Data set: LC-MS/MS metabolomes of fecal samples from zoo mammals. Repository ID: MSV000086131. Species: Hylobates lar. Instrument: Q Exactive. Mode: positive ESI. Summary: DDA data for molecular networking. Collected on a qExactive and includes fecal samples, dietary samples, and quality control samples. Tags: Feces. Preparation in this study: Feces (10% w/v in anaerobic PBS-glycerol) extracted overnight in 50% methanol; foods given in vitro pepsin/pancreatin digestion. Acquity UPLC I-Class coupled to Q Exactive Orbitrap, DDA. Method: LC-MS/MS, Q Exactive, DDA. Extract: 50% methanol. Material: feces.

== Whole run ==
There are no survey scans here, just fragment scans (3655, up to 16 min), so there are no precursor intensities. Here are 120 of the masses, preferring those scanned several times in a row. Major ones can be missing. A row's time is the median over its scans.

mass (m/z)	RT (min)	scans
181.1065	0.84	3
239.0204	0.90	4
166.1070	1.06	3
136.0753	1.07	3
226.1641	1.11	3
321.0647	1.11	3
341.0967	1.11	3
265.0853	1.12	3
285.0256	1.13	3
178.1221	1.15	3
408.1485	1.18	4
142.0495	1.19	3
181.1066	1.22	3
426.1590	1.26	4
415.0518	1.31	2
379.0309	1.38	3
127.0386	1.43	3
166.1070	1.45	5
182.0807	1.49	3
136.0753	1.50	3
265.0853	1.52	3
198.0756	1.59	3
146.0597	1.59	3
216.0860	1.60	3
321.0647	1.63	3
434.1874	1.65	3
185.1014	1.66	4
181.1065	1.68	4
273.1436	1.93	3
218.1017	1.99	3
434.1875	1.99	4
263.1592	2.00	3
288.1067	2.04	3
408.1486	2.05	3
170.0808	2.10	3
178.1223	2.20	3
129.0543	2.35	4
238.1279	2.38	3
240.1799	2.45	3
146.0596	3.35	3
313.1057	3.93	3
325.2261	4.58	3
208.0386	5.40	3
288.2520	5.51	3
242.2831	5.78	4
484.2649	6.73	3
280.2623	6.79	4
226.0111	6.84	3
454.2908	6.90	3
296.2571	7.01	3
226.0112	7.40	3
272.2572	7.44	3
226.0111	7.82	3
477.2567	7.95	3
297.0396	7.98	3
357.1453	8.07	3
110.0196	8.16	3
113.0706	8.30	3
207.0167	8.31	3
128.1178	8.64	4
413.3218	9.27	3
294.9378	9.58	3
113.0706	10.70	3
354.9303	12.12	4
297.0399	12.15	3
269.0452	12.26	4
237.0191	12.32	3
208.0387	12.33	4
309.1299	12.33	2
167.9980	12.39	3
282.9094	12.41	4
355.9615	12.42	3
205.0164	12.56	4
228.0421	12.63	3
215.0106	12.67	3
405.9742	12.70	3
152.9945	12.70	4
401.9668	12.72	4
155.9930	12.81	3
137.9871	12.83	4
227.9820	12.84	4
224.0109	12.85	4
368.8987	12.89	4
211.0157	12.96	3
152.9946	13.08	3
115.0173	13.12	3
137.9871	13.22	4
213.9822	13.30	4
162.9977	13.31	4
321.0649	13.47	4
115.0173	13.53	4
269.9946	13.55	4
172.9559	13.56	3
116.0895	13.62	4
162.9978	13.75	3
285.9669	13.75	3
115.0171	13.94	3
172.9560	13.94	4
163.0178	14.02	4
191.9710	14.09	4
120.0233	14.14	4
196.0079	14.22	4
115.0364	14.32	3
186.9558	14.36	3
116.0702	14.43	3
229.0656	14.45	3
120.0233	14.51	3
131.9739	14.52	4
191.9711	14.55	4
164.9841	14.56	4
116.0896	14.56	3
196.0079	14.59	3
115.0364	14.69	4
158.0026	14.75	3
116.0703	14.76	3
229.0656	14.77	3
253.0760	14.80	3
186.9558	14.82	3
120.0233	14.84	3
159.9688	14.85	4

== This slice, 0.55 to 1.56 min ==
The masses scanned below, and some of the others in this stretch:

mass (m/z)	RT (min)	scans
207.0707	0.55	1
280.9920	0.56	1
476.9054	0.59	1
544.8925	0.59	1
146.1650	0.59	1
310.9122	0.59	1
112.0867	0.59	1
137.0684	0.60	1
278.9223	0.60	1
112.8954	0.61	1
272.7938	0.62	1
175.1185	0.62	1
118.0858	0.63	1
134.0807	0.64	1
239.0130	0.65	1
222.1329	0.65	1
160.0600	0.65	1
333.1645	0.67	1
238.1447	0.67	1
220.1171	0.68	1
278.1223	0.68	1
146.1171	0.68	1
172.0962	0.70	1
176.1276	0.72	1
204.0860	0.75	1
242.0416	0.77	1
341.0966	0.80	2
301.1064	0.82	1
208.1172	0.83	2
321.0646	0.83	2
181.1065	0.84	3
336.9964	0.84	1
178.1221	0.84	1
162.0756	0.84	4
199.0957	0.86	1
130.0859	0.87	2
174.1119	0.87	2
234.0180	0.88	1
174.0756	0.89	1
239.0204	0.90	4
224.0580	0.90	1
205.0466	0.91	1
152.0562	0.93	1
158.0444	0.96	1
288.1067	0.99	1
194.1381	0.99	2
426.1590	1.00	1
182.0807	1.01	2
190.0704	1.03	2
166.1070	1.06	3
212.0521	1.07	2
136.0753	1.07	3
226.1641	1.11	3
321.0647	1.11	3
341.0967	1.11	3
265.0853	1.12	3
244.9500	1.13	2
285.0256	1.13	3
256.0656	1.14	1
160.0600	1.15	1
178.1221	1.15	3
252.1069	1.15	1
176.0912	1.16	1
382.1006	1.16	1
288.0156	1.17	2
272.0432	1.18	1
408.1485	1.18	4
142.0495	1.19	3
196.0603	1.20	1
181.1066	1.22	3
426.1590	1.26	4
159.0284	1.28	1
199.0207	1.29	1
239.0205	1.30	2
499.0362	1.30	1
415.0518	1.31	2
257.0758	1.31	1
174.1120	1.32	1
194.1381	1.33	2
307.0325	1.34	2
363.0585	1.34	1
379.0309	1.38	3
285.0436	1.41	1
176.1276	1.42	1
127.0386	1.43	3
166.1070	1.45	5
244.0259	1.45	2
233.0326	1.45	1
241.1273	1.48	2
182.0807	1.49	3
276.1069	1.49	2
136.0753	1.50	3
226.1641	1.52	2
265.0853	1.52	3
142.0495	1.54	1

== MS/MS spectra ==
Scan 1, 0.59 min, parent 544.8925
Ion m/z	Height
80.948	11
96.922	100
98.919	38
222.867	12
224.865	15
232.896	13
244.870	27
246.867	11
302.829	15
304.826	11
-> Reads as inorganic or metal-containing ion.

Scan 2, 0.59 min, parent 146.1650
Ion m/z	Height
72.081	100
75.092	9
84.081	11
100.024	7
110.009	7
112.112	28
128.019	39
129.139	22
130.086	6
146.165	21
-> [M+H]+ of C7H19N3: spermidine, NCCCCNCCCN. Class: Organonitrogen compounds.
Chance of each structure for C7H19N3 [M+H]+:
- spermidine, NCCCCNCCCN, p=92%
- not listed, p=8%
Peaks:
- 146.165 precursor
- 129.139 C7H17N2+ (NH3 lost)
- 75.092 C3H11N2+ (C4H9N lost)
- 72.081 C4H10N+ (*CCCCN)

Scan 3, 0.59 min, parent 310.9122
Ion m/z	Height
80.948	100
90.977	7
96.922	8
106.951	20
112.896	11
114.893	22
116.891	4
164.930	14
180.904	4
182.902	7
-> Reads as inorganic or metal-containing ion.

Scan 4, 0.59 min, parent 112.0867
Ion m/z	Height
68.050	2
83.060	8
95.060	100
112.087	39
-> [M+H]+ of C5H9N3: Histamine, NCCc1c[nH]cn1. Class: Organonitrogen compounds.
Chance of each structure for C5H9N3 [M+H]+:
- Histamine, NCCc1c[nH]cn1, p=97%
- not listed, p=3%
Peaks:
- 112.087 precursor
- 95.060 C5H7N2+ (NH3 lost)
- 83.060 C4H7N2+ (CH3N lost)

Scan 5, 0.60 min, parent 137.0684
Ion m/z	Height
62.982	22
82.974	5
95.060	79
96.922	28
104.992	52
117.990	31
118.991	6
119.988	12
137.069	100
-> Tentative composition C5H10N2NaO+. Possibly formed in the source.

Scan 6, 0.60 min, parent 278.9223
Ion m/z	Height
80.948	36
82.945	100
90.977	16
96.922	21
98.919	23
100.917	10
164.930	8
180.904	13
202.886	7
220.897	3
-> Reads as inorganic or metal-containing ion.

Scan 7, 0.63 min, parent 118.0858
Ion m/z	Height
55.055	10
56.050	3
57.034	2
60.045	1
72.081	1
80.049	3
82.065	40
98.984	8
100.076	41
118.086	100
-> Composition C5H12NO2+; not identified further.
Peaks:
- 118.086 precursor
- 100.076 C5H10NO+ (H2O lost)
- 82.065 C5H8N+ (2 H2O lost)
- 57.034 C3H5O+ (C2H7NO lost)
- 56.050 C3H6N+ (C2H6O2 lost)
- 55.055 C4H7+ (CH5NO2 lost)

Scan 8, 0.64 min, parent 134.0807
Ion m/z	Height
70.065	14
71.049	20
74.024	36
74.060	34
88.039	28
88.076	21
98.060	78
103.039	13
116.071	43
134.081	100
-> Ion C5H12NO3+, likely [M+H]+ of C5H11NO3; structure open. Class: Carboxylic acids and derivatives.
Chance of each structure for C5H11NO3 [M+H]+:
- 2-Amino-4-hydroxy-3-methylbutanoic acid, CC(CO)C(N)C(=O)O, p=6%
- CC(C)(O)C(N)C(=O)O, p=6%
- CCC(O)C(N)C(=O)O, p=4%
- not listed, p=84%
Peaks:
- 134.081 precursor
- 116.071 C5H10NO2+ (H2O lost)
- 103.039 C4H7O3+ (CH5N lost)
- 98.060 C5H8NO+ (2 H2O lost)
- 88.076 C4H10NO+ (CH2O2 lost)
- 88.039 C3H6NO2+ (C2H6O lost)
- 74.060 C3H8NO+ (C2H4O2 lost)
- 74.024 C2H4NO2+ (C3H8O lost)
- 71.049 C4H7O+ (CH5NO2 lost)
- 70.065 C4H8N+ (CH2O2 + H2O lost)

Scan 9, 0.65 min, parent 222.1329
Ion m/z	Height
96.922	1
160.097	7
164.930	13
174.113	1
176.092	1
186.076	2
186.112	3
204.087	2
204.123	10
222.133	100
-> Tentative composition C9H20NO5+.
Peaks:
- 222.133 precursor
- 204.123 C9H18NO4+ (H2O lost)
- 186.112 C9H16NO3+ (2 H2O lost)
- 176.092 C7H14NO4+ (C2H6O lost)
- 174.113 C8H16NO3+ (CH4O2 lost)
- 160.097 C7H14NO3+ (C2H6O2 lost)

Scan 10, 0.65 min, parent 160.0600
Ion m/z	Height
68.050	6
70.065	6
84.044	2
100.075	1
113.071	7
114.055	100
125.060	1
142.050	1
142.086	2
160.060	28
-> Ion C6H10NO4+, likely [M+H]+ of C6H9NO4; structure open. Class: Carboxylic acids and derivatives.
Chance of each structure for C6H9NO4 [M+H]+:
- O=C(O)C1CCC(C(=O)O)N1, p=35%
- CC1(C(=O)O)CC(C(=O)O)N1 (in silico), p=7%
- not listed, p=58%
Peaks:
- 160.060 precursor
- 114.055 C5H8NO2+ (CH2O2 lost)
- 70.065 C4H8N+ (C2H2O4 lost)
- 68.050 C4H6N+ (C2H4O4 lost)

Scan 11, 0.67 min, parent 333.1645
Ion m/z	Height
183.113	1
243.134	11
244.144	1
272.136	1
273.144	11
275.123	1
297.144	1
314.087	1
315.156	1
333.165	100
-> Tentative composition C14H25N2O7+.
Peaks:
- 333.165 precursor
- 297.144 C14H21N2O5+ (2 H2O lost)
- 273.144 C12H21N2O5+ (C2H4O2 lost)
- 243.134 C11H19N2O4+ (C3H6O3 lost)
- 183.113 C9H15N2O2+

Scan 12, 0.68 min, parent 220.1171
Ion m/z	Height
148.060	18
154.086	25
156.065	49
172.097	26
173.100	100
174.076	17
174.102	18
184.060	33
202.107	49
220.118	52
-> Ion C9H18NO5+, likely [M+H]+ of C9H17NO5; structure open.
Chance of each structure for C9H17NO5 [M+H]+:
- Hyacinthacine c4, CC1C(O)C(O)C2C(O)C(O)C(CO)N12, p=22%
- CC1(O)CN2CC(O)C(O)C2C(O)C1O, p=7%
- Hyacinthacine c2, OCC1CC(O)C2C(O)C(O)C(CO)N12, p=7%
- OCC1C(O)CN2C(CO)C(O)C(O)C12, p=5%
- not listed, p=59%
Peaks:
- 220.118 precursor
- 202.107 C9H16NO4+ (H2O lost)
- 174.076 C7H12NO4+ (C2H6O lost)
- 172.097 C8H14NO3+ (CH4O2 lost)
- 156.065 C7H10NO3+
- 154.086 C8H12NO2+
- 148.060 C5H10NO4+ (C4H8O lost)

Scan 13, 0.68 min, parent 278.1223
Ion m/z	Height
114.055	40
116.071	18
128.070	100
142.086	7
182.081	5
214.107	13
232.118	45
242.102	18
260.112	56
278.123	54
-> Ion C11H20NO7+, likely [M+H]+ of C11H19NO7; structure open. Class: Carboxylic acids and derivatives.
Chance of each structure for C11H19NO7 [M+H]+:
- O=C(O)C1CCCN1CC1(O)OCC(O)C(O)C1O, p=9%
- N-(1-Deoxy-1-fructosyl)proline, O=C(O)C1CCCN1CC1(O)OC(CO)C(O)C1O, p=7%
- O=C(O)C1CCCN1C1C(O)OC(CO)C(O)C1O, p=4%
- O=CC(O)C(O)C(O)C(O)CN1CCCC1C(=O)O (in silico), p=3%
- not listed, p=77%
Peaks:
- 278.123 precursor
- 260.112 C11H18NO6+ (H2O lost)
- 242.102 C11H16NO5+ (2 H2O lost)
- 232.118 C10H18NO5+ (CH2O2 lost)
- 214.107 C10H16NO4+ (CH2O2 + H2O lost)
- 182.081 C9H12NO3+
- 142.086 C7H12NO2+
- 128.070 C6H10NO2+
- 116.071 C5H10NO2+
- 114.055 C5H8NO2+

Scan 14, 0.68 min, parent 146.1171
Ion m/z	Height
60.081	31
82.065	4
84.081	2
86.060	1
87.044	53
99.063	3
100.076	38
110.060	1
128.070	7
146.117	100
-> Level 3: related to the [M]+ ion of Choline, C[N+](C)(C)CCO, with +C2H2O (+42.0106 Da). Ion formula C7H16NO2+. Treat the relationship as a lead only.
Peaks:
- 146.117 precursor
- 100.076 C5H10NO+ (C2H6O lost)
- 87.044 C4H7O2+ (C3H9N lost)
- 86.060 C4H8NO+ (C3H8O lost)
- 84.081 C5H10N+ (C2H6O2 lost)
- 60.081 C3H10N+ (C4H6O2 lost)

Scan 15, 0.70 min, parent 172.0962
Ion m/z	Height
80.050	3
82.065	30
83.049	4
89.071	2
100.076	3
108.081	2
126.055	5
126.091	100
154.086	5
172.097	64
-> Composition C8H14NO3+; not identified further.
Peaks:
- 172.097 precursor
- 154.086 C8H12NO2+ (H2O lost)
- 126.091 C7H12NO+ (CH2O2 lost)
- 126.055 C6H8NO2+ (C2H6O lost)
- 82.065 C5H8N+ (C3H6O3 lost)

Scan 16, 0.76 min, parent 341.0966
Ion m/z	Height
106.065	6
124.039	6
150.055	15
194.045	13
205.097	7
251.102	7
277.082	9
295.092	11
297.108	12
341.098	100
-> Ion C14H17N2O8+, likely [M+H]+ of C14H16N2O8; structure open. Class: Carboxylic acids and derivatives.
Chance of each structure for C14H16N2O8 [M+H]+:
- Glutamic acid-betaxanthin, O=C(O)CCC(NC=CC1=CC(C(=O)O)=NC(C(=O)O)C1)C(=O)O, p=38%
- not listed, p=62%
Peaks:
- 341.098 precursor
- 297.108 C13H17N2O6+ (CO2 lost)
- 295.092 C13H15N2O6+ (CH2O2 lost)
- 277.082 C13H13N2O5+ (CH2O2 + H2O lost)
- 251.102 C12H15N2O4+ (C2H2O4 lost)
- 205.097 C11H13N2O2+
- 194.045 C9H8NO4+
- 150.055 C8H8NO2+
- 124.039 C6H6NO2+
- 106.065 C7H8N+

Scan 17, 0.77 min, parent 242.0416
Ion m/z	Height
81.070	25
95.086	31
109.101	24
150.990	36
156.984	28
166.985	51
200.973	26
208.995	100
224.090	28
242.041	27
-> Composition C8H13KNO5+; not identified further. Another ion of the same compound would help confirm this.

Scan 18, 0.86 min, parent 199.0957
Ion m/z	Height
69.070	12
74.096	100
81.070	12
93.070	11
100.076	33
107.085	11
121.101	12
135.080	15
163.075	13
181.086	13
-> Ion C10H15O4+, likely [M+H]+ of C10H14O4; structure open.

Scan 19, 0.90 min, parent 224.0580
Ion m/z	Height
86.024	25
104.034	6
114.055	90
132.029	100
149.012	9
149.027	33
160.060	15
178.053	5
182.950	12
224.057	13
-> Ion C7H14NO5S+, likely [M+H]+ of C7H13NO5S; structure open. Class: Carboxylic acids and derivatives.
Peaks:
- 224.057 precursor
- 178.053 C6H12NO3S+ (CH2O2 lost)
- 160.060 C6H10NO4+ (CH4OS lost)
- 149.027 C5H9O3S+ (C2H5NO2 lost)
- 132.029 C4H6NO4+ (C3H8OS lost)
- 114.055 C5H8NO2+
- 104.034 C3H6NO3+
- 86.024 C3H4NO2+

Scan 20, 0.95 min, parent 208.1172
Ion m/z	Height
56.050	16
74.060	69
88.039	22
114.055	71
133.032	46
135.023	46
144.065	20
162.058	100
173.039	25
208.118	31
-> Composition C8H18NO5+; not identified further.

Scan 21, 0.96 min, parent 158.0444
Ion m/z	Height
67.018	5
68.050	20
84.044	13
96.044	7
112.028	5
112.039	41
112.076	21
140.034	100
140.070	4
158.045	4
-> Level 3: related to the [M+H]+ ion of 6-hydroxynicotinate, O=C(O)c1ccc(O)nc1, with +H2O (+18.0106 Da). Ion formula C6H8NO4+. Treat the relationship as a lead only.
Peaks:
- 158.045 precursor
- 140.034 C6H6NO3+ (H2O lost)
- 112.039 C5H6NO2+ (CH2O2 lost)
- 96.044 C5H6NO+ (CH2O3 lost)
- 84.044 C4H6NO+ (C2H2O3 lost)
- 68.050 C4H6N+ (C2H2O4 lost)
- 67.018 C4H3O+ (C2H5NO3 lost)

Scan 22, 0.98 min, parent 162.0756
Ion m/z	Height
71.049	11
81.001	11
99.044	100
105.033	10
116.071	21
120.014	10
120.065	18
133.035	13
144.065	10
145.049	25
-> Ion C6H12NO4+, likely [M+H]+ of C6H11NO4; structure open.
Peaks:
- 145.049 C6H9O4+ (NH3 lost)
- 144.065 C6H10NO3+ (H2O lost)
- 120.065 C4H10NO3+ (C2H2O lost)
- 116.071 C5H10NO2+ (CH2O2 lost)
- 99.044 C5H7O2+ (CH5NO2 lost)
- 71.049 C4H7O+ (C2H5NO3 lost)

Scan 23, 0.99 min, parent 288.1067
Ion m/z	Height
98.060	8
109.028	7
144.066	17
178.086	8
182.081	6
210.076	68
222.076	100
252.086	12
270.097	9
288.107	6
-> Composition C12H18NO7+; not identified further.
Peaks:
- 288.107 precursor
- 270.097 C12H16NO6+ (H2O lost)
- 252.086 C12H14NO5+ (2 H2O lost)
- 222.076 C11H12NO4+
- 210.076 C10H12NO4+ (C2H6O3 lost)
- 182.081 C9H12NO3+
- 178.086 C10H12NO2+
- 144.066 C6H10NO3+
- 109.028 C6H5O2+
- 98.060 C5H8NO+

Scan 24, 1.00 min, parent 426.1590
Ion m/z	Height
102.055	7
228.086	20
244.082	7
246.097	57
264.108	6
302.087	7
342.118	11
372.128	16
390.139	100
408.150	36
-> Composition C16H28NO12+; not identified further.
Peaks:
- 408.150 C16H26NO11+ (H2O lost)
- 390.139 C16H24NO10+ (2 H2O lost)
- 372.128 C16H22NO9+ (3 H2O lost)
- 342.118 C15H20NO8+
- 264.108 C10H18NO7+
- 246.097 C10H16NO6+
- 244.082 C10H14NO6+
- 228.086 C10H14NO5+
- 102.055 C4H8NO2+

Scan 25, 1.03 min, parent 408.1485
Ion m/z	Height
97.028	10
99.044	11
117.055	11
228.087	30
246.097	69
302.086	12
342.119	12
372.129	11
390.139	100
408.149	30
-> Composition C16H26NO11+; not identified further.
Peaks:
- 408.149 precursor
- 390.139 C16H24NO10+ (H2O lost)
- 372.129 C16H22NO9+ (2 H2O lost)
- 342.119 C15H20NO8+
- 302.086 C12H16NO8+
- 246.097 C10H16NO6+
- 228.087 C10H14NO5+
- 117.055 C5H9O3+
- 99.044 C5H7O2+
- 97.028 C5H5O2+

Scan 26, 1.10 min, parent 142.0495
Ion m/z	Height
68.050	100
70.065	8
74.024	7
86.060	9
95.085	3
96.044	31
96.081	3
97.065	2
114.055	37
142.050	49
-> Composition C6H8NO3+; not identified further.
Peaks:
- 142.050 precursor
- 114.055 C5H8NO2+ (CO lost)
- 96.044 C5H6NO+ (CH2O2 lost)
- 86.060 C4H8NO+ (C2O2 lost)
- 74.024 C2H4NO2+ (C4H4O lost)
- 70.065 C4H8N+ (C2O3 lost)
- 68.050 C4H6N+ (C2H2O3 lost)

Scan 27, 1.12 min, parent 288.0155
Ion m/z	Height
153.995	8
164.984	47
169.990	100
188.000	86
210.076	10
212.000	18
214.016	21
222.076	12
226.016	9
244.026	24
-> Likely iron adduct ion: FeC9H14NO6+.

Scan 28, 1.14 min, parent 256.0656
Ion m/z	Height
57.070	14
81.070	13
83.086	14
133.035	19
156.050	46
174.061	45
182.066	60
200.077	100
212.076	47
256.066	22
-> Precursor loses CO2 to 212.076, C2H2O3 to 182.066. Small ions: 83.086 C6H11+, 81.070 C6H9+, 57.070 C4H9+.

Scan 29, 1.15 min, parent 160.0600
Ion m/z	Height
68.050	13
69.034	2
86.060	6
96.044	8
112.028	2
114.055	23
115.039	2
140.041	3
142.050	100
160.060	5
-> Ion C6H10NO4+, likely [M+H]+ of C6H9NO4; structure open.
Peaks:
- 160.060 precursor
- 142.050 C6H8NO3+ (H2O lost)
- 114.055 C5H8NO2+ (CH2O2 lost)
- 96.044 C5H6NO+ (CH2O2 + H2O lost)
- 86.060 C4H8NO+ (C2H2O3 lost)
- 68.050 C4H6N+ (C2H4O4 lost)

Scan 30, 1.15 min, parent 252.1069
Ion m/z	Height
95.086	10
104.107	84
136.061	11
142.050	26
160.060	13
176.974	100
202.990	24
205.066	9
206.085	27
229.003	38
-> Small ions: 160.060 C6H10NO4+, 136.061 C5H6N5+, 104.107 C5H14NO+, 95.086 C7H11+.

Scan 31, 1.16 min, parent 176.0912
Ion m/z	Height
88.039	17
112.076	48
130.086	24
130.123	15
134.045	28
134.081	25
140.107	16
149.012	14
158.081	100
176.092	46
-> Ion C7H14NO4+, likely [M+H]+ of C7H13NO4; structure open.
Peaks:
- 176.092 precursor
- 158.081 C7H12NO3+ (H2O lost)
- 134.081 C5H12NO3+ (C2H2O lost)
- 134.045 C4H8NO4+ (C3H6 lost)
- 130.086 C6H12NO2+ (CH2O2 lost)
- 112.076 C6H10NO+ (CH2O2 + H2O lost)
- 88.039 C3H6NO2+ (C4H8O2 lost)

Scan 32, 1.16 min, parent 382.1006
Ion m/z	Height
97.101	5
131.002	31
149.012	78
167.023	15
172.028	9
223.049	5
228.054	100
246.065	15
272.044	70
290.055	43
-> Candidate ion formulas, none certain: C15H22NNaO7P+ 0.20.

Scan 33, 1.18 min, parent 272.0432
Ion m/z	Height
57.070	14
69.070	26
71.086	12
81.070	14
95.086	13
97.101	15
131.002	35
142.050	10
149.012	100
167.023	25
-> Small ions: 142.050 C6H8NO3+, 95.086 C7H11+, 81.070 C6H9+, 71.086 C5H11+, 69.070 C5H9+, 57.070 C4H9+. Candidate ion formulas, none certain: C7H16NO6P2+ 0.13.

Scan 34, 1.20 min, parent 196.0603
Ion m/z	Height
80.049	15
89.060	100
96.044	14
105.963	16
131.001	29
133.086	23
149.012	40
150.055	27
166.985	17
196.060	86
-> Tentative composition C9H10NO4+. This scan alone may not settle the call.

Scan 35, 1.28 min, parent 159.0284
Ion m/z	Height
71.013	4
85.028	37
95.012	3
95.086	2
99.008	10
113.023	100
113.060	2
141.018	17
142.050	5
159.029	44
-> Composition C6H7O5+; not identified further.
Peaks:
- 159.029 precursor
- 141.018 C6H5O4+ (H2O lost)
- 113.023 C5H5O3+ (CH2O2 lost)
- 99.008 C4H3O3+ (C2H4O2 lost)
- 85.028 C4H5O2+ (C2H2O3 lost)

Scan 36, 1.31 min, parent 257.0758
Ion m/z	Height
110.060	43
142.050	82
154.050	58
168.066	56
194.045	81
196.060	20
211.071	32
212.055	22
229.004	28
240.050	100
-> Composition C10H13N2O6+; not identified further. Class: Carboxylic acids and derivatives.
Peaks:
- 240.050 C10H10NO6+ (NH3 lost)
- 212.055 C9H10NO5+ (CH3NO lost)
- 211.071 C9H11N2O4+ (CH2O2 lost)
- 196.060 C9H10NO4+ (CH3NO2 lost)
- 194.045 C9H8NO4+ (CH5NO2 lost)
- 168.066 C8H10NO3+ (C2H3NO3 lost)
- 154.050 C7H8NO3+
- 142.050 C6H8NO3+
- 110.060 C6H8NO+

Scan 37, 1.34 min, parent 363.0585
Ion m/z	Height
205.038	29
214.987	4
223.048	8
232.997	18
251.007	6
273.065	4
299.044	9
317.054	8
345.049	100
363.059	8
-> Precursor loses H2O to 345.049. Candidate ion formulas, none certain: C11H15N4O8S+ 0.12.

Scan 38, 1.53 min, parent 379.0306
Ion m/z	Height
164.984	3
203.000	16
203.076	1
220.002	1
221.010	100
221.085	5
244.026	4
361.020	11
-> Precursor loses H2O to 361.020, C6H8O6 to 203.000.

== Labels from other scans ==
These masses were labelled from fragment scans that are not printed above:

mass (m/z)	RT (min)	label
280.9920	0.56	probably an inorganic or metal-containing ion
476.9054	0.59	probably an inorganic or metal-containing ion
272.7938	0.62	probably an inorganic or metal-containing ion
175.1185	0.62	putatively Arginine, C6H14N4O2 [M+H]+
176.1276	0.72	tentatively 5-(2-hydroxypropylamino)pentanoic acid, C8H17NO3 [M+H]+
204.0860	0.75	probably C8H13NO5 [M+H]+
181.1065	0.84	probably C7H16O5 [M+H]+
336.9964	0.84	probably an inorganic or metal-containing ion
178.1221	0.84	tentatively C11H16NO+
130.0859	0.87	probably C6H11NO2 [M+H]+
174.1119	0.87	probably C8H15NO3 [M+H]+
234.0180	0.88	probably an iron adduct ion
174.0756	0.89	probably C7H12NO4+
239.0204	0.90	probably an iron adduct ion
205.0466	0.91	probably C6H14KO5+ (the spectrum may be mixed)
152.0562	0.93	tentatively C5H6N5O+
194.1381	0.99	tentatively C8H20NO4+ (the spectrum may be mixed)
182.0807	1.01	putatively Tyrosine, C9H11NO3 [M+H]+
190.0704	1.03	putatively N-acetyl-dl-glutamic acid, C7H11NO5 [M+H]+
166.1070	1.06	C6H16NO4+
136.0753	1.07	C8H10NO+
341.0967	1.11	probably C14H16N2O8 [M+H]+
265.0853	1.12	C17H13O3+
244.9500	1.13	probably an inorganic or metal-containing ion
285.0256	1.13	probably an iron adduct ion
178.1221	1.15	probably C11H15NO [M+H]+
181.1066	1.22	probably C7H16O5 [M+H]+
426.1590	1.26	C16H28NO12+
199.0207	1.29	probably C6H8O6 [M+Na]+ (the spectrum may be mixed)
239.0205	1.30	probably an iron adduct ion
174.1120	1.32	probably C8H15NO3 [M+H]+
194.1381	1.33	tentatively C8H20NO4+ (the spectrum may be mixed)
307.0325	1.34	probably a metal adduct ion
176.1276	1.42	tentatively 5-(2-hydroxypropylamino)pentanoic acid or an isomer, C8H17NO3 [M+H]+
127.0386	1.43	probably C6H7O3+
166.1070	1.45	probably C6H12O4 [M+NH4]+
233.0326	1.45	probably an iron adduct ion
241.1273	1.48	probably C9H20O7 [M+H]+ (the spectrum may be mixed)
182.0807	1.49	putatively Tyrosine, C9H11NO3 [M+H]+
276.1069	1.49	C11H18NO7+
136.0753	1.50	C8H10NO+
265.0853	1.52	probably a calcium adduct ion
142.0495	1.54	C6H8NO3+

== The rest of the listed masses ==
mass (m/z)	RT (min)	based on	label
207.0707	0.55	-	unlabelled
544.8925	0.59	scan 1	probably an inorganic or metal-containing ion
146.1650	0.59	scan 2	spermidine, C7H19N3 [M+H]+
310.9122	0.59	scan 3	probably an inorganic or metal-containing ion
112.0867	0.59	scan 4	Histamine, C5H9N3 [M+H]+
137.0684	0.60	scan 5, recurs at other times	tentatively C5H10N2NaO+ (perhaps background, or a peak's tail)
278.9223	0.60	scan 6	probably an inorganic or metal-containing ion
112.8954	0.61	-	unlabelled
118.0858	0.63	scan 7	C5H12NO2+
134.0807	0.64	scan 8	probably C5H11NO3 [M+H]+
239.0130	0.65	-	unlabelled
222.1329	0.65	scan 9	tentatively C9H20NO5+
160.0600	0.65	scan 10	probably C6H9NO4 [M+H]+
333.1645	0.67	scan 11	tentatively C14H25N2O7+
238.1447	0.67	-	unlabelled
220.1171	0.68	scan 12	probably C9H17NO5 [M+H]+
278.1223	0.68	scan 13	probably C11H19NO7 [M+H]+
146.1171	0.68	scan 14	C7H16NO2+
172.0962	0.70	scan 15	C8H14NO3+
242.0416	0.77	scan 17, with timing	probably [M+K]+ of the molecule that gives 204.0860 (C8H13NO5)
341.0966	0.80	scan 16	probably C14H16N2O8 [M+H]+
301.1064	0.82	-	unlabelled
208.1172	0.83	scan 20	probably C8H18NO5+
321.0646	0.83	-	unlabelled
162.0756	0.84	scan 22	probably C6H11NO4 [M+H]+
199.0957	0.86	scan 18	probably C10H14O4 [M+H]+
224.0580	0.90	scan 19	probably C7H13NO5S [M+H]+
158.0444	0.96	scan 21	C6H8NO4+
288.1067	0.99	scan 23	C12H18NO7+
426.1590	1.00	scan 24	C16H28NO12+
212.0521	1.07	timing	probably [M+Na]+ of the molecule that gives 190.0704 (putatively N-acetyl-dl-glutamic acid)
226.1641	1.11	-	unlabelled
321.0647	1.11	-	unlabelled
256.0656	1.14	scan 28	unlabelled
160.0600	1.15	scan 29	probably C6H9NO4 [M+H]+
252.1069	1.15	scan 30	unlabelled
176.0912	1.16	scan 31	probably C7H13NO4 [M+H]+
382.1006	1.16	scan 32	unlabelled
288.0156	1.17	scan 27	probably an iron adduct ion
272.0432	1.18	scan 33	unlabelled
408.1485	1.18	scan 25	C16H26NO11+
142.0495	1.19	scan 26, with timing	probably [M+H-H2O]+ of the molecule that gives 160.0600 (C6H9NO4)
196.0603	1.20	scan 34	tentatively C9H10NO4+
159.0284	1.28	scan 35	C6H7O5+
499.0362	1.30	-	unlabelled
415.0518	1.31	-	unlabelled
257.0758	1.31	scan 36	C10H13N2O6+
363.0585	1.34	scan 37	unlabelled
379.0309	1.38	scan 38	unlabelled
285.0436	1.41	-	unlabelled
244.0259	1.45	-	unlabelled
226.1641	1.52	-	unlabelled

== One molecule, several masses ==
- At 0.75 min, 2 masses probably come from one molecule, C8H13NO5: 204.0860 [M+H]+ and 242.0416 [M+K]+.
- At 1.03 min, 2 masses probably come from one molecule, putatively N-acetyl-dl-glutamic acid (C7H11NO5): 190.0704 [M+H]+ and 212.0521 [M+Na]+.
- At 1.15 min, 2 masses probably come from one molecule, C6H9NO4: 160.0600 [M+H]+ and 142.0495 [M+H-H2O]+.